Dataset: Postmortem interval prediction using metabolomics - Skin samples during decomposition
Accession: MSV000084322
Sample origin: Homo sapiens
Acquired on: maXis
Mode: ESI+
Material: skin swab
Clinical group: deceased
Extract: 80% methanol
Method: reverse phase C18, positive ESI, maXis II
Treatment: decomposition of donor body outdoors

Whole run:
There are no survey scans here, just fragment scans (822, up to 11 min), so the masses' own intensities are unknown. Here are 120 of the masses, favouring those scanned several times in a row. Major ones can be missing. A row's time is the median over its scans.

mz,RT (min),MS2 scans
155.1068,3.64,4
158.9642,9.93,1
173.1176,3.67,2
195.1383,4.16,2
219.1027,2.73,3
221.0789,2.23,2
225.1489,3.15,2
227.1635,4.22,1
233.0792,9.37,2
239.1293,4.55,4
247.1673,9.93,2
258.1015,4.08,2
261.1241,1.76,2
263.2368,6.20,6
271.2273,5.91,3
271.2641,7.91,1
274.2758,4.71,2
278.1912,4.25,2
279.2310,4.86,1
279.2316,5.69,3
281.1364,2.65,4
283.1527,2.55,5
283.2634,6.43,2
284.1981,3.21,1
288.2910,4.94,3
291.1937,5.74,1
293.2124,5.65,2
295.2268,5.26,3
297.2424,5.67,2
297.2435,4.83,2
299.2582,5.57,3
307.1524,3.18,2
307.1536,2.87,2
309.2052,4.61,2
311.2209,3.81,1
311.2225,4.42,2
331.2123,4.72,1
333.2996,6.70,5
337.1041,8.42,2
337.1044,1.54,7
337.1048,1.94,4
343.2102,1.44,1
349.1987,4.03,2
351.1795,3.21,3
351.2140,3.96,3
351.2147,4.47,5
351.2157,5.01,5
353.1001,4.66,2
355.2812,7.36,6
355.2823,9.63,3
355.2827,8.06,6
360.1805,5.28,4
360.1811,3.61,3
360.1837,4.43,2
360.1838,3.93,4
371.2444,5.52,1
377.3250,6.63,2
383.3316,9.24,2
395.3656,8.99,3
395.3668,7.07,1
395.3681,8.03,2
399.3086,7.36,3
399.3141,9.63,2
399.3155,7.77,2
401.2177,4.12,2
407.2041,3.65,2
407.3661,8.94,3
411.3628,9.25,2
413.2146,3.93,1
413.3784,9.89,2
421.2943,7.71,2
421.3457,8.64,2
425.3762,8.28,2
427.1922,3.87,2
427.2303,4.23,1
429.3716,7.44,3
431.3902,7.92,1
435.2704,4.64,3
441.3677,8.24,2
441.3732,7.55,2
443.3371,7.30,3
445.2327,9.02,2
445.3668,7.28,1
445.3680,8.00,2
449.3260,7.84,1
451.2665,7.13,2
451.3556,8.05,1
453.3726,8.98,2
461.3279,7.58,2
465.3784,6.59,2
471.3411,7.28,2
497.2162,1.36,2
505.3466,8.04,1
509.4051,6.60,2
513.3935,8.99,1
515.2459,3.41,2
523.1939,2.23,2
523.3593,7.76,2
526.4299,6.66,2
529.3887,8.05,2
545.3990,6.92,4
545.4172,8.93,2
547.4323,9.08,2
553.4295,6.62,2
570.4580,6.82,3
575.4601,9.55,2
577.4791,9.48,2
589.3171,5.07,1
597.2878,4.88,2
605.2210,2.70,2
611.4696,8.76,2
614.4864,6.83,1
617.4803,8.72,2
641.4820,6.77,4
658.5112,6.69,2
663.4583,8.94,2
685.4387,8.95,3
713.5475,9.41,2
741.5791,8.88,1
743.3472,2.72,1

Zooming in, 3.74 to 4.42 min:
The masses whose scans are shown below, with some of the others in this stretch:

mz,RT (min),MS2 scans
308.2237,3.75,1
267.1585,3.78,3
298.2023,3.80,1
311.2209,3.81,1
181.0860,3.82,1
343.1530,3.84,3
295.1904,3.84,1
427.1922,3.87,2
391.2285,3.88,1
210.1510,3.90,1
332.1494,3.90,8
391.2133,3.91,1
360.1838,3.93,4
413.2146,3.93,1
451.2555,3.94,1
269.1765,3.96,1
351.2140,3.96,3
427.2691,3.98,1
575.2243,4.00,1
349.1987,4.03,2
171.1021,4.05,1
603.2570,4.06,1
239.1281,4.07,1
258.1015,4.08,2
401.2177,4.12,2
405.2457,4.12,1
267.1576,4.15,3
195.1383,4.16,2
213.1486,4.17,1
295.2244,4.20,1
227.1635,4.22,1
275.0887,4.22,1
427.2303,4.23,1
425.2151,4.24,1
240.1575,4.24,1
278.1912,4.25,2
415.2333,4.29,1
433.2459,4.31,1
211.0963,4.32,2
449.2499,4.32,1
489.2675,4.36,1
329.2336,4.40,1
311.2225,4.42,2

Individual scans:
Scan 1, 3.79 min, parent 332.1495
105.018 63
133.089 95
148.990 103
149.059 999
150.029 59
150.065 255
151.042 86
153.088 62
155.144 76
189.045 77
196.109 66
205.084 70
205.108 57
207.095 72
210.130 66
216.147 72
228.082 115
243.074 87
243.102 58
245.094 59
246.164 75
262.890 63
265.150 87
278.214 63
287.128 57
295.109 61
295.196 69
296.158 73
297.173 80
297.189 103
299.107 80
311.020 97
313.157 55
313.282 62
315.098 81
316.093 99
[M+NH4]+ of C18H18O5, probably Diethylene glycol dibenzoate, O=C(OCCOCCOC(=O)c1ccccc1)c1ccccc1. A better scan would help confirm this. Confidence 0.73.
Possible structures for C18H18O5 [M+NH4]+ (probability): Diethylene glycol dibenzoate, O=C(OCCOCCOC(=O)c1ccccc1)c1ccccc1: 0.73; other: 0.27
Assigned peaks: 105.018: C3H5O4+; 149.059: C9H9O2+ (*CCOC(=O)c1ccccc1); 205.084: C12H13O3+; 205.108: C9H17O5+; 210.130: C15H16N+; 228.082: C17H10N+; 243.102: C15H15O3+ (loss of C3H7NO2); 287.128: C17H19O4+ (loss of CH3NO)

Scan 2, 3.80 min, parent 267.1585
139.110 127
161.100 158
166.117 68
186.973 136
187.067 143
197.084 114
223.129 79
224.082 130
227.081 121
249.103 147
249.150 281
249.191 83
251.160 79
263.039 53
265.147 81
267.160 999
Tentative composition C15H23O4+. A better scan would help confirm this.

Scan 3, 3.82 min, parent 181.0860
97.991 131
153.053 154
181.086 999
Tentative composition C10H13O3+. A better scan would help confirm this. Confidence 0.81.
Possible structures for C10H12O3 [M+H]+ (probability): 2,2-dimethyl-7aH-1,3-benzodioxole-3a-carbaldehyde, CC1(C)OC2C=CC=CC2(C=O)O1: 0.10; 1-(2,4-Dihydroxyphenyl)-1-butanone, CCCC(=O)c1ccc(O)cc1O: 0.03; 5-(oxetan-3-ylmethyl)benzene-1,3-diol, Oc1cc(O)cc(CC2COC2)c1: 0.03; other: 0.84
Assigned peaks: 153.053: C8H9O3+ (loss of C2H4); 181.086: C10H13O3+ (precursor)

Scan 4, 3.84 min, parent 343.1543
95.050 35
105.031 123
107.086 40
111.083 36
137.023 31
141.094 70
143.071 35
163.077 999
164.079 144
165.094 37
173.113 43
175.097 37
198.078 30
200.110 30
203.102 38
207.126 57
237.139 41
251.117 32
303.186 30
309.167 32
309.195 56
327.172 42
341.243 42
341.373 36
[M+H]+ of C20H22O5, probably Di(propylene glycol) dibenzoate, CC(COCC(C)OC(=O)c1ccccc1)OC(=O)c1ccccc1. Confidence 0.80.
Possible structures for C20H22O5 [M+H]+ (probability): Di(propylene glycol) dibenzoate, CC(COCC(C)OC(=O)c1ccccc1)OC(=O)c1ccccc1: 0.80; 2-(2-benzoyloxypropoxy)propyl benzoate, CC(COC(=O)c1ccccc1)OCC(C)OC(=O)c1ccccc1: 0.05; other: 0.15
Assigned peaks: 107.086: C8H11+; 163.077: C10H11O2+ (*CC(C)OC(=O)c1ccccc1)

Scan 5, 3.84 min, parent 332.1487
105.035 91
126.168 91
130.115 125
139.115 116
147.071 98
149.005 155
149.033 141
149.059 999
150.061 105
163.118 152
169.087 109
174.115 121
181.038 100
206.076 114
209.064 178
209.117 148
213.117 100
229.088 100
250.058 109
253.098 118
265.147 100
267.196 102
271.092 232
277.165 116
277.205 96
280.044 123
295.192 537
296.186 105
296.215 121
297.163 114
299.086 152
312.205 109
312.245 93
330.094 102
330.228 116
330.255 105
Tentative composition C18H22NO5+. Much of the strong signal is not assigned to this ion.

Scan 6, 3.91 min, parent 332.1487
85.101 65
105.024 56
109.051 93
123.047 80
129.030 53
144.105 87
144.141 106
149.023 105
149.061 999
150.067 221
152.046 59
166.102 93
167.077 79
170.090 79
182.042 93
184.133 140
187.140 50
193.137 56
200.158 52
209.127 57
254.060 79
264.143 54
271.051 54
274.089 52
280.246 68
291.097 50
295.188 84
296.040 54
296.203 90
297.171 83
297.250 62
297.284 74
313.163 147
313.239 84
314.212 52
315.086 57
Tentative composition C18H22NO5+. A better scan would help confirm this. Confidence 0.90.
Possible structures for C18H18O5 [M+NH4]+ (probability): Diethylene glycol dibenzoate, O=C(OCCOCCOC(=O)c1ccccc1)c1ccccc1: 0.11; other: 0.89
Assigned peaks: 85.101: C6H13+; 109.051: C3H9O4+; 149.023: C8H5O3+; 149.061: C9H9O2+; 184.133: C10H18NO2+

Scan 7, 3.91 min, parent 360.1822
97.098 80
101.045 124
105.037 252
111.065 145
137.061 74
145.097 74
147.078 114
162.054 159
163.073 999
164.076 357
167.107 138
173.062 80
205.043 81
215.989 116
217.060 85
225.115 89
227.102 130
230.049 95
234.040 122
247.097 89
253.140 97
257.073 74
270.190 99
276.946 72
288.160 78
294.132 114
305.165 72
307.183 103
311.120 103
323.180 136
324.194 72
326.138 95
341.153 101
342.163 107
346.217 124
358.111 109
Tentative composition C20H26NO5+. A better scan would help confirm this. Much of the strong signal is not assigned to this ion.

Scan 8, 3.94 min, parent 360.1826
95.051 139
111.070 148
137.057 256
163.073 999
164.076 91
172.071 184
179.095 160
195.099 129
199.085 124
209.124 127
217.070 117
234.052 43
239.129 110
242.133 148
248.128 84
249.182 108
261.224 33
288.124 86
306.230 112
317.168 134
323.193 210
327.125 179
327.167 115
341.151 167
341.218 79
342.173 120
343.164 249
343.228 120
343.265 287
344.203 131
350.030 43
Ion formula C20H26NO5+; adduct and structure open. A better scan would help confirm this. Much of the strong signal is not assigned to this ion.

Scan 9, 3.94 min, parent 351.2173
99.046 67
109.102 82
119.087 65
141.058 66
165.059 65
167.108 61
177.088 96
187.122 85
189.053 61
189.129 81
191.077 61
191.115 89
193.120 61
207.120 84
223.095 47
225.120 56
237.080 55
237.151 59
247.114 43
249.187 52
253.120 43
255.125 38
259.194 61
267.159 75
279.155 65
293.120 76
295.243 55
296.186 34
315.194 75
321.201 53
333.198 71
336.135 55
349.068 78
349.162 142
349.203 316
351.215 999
Tentative composition C20H31O5+. A better scan would help confirm this.

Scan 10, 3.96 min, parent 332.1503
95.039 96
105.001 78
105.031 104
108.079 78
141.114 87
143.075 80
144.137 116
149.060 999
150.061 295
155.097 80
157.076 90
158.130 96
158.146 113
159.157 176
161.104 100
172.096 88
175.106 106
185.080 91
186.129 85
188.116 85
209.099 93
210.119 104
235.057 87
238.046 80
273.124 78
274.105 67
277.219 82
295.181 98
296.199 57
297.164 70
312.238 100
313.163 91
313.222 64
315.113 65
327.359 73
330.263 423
Tentative composition C18H22NO5+. A better scan would help confirm this.

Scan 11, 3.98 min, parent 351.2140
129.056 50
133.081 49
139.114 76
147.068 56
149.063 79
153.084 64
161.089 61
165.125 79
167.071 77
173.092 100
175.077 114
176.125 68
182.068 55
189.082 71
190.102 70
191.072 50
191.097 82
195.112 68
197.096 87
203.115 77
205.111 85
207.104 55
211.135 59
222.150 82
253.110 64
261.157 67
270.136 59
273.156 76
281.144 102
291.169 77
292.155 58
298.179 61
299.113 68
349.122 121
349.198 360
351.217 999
Tentative composition C20H31O5+. A better scan would help confirm this.

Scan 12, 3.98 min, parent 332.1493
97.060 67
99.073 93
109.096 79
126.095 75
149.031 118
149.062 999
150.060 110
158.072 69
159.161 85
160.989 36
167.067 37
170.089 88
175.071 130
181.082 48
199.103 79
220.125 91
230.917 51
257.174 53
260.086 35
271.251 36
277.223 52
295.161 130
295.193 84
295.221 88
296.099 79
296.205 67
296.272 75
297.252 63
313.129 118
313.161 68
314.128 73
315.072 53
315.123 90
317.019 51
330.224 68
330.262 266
Tentative composition C18H22NO5+. A better scan would help confirm this. Much of the strong signal is not assigned to this ion.

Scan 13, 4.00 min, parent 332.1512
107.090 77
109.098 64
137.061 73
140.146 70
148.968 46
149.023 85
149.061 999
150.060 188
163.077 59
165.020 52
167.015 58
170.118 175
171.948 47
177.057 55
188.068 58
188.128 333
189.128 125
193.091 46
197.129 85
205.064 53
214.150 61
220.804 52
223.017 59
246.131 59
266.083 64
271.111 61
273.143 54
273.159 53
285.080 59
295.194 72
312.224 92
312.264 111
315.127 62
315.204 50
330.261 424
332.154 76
Tentative composition C18H22NO5+. A better scan would help confirm this. Confidence 0.81.
Possible structures for C18H18O5 [M+NH4]+ (probability): Diethylene glycol dibenzoate, O=C(OCCOCCOC(=O)c1ccccc1)c1ccccc1: 0.10; other: 0.90
Assigned peaks: 137.061: C8H9O2+; 149.023: C8H5O3+; 149.061: C9H9O2+; 170.118: C9H16NO2+; 177.057: C10H9O3+; 189.128: C13H17O+; 205.064: C15H9O+; 266.083: C16H12NO3+

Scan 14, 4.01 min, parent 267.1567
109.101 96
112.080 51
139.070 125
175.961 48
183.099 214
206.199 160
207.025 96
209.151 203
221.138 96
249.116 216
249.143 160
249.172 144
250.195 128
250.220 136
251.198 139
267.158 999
Tentative composition C15H23O4+. A better scan would help confirm this. Much of the strong signal is not assigned to this ion.

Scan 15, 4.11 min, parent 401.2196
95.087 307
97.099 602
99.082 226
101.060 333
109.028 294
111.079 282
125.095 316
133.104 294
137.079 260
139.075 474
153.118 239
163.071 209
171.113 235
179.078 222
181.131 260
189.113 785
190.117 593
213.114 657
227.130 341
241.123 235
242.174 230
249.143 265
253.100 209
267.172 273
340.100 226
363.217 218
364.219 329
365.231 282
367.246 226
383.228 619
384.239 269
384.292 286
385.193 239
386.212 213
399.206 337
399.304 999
Fragments with one fitting formula: 99.082 C6H11O+, 95.087 C7H11+. Formula: undetermined. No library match.

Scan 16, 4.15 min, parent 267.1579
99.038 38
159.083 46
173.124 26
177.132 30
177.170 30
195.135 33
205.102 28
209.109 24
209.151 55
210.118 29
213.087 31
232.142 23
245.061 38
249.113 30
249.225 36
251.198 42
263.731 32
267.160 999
Tentative composition C15H23O4+. A better scan would help confirm this.

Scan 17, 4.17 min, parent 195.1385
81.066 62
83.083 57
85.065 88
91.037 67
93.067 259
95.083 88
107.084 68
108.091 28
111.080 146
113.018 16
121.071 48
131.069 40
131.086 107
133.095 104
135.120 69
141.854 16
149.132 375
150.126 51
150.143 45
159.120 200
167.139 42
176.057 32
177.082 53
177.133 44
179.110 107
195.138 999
Ion formula C12H19O2+; adduct and structure open.

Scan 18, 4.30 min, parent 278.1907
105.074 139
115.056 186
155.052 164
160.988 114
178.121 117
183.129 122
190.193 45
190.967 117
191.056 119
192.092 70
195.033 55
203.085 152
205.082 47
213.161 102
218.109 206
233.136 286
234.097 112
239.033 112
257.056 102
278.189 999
Tentative composition C20H24N+. A better scan would help confirm this.

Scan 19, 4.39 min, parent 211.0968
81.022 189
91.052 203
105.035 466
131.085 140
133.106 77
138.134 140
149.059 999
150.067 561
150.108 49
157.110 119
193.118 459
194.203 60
C11H15O4+; most likely C11H14O4 as [M+H]+. No structure assigned. A better scan would help confirm this. Confidence 0.72.
Assigned peaks: 105.035: C7H5O+; 131.085: C10H11+ (loss of CH4O4); 149.059: C9H9O2+ (loss of C2H6O2)

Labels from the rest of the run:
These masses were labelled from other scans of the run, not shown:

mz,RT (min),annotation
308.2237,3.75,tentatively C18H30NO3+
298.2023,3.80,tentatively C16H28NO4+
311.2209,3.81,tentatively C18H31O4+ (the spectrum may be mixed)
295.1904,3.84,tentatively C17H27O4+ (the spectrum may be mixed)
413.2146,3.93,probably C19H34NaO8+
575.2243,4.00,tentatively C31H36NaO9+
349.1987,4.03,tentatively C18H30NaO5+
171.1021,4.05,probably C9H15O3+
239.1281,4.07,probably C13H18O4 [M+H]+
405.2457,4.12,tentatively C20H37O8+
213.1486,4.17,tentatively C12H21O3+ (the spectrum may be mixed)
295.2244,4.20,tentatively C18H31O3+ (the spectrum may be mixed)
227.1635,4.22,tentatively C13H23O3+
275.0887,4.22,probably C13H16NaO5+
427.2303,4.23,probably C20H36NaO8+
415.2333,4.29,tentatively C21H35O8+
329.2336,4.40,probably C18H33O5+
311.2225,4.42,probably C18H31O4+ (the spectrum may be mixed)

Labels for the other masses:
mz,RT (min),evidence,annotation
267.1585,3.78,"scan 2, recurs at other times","tentatively C15H23O4+ (perhaps background, or a peak's tail)"
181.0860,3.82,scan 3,tentatively C10H13O3+
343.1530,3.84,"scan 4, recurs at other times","likely Di(propylene glycol) dibenzoate, C20H22O5 [M+H]+, usually a lab contaminant (perhaps background, or a peak's tail)"
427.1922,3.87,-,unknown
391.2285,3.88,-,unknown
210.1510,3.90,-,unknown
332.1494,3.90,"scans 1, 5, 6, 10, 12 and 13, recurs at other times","likely Diethylene glycol dibenzoate, C18H18O5 [M+NH4]+, usually a lab contaminant (perhaps background, or a peak's tail)"
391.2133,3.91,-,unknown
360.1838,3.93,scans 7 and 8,tentatively C20H26NO5+ (the spectrum may be mixed)
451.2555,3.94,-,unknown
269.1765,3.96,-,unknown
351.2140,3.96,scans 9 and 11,tentatively C20H31O5+
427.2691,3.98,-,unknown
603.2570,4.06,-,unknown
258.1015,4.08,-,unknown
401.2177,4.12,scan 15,unknown
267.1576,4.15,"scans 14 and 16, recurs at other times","tentatively C15H23O4+ (the spectrum may be mixed) (perhaps background, or a peak's tail)"
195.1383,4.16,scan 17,probably C12H19O2+
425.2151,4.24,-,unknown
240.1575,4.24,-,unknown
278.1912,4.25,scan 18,tentatively C20H24N+
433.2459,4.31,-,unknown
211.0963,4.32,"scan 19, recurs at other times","probably C11H14O4 [M+H]+ (perhaps background, or a peak's tail)"
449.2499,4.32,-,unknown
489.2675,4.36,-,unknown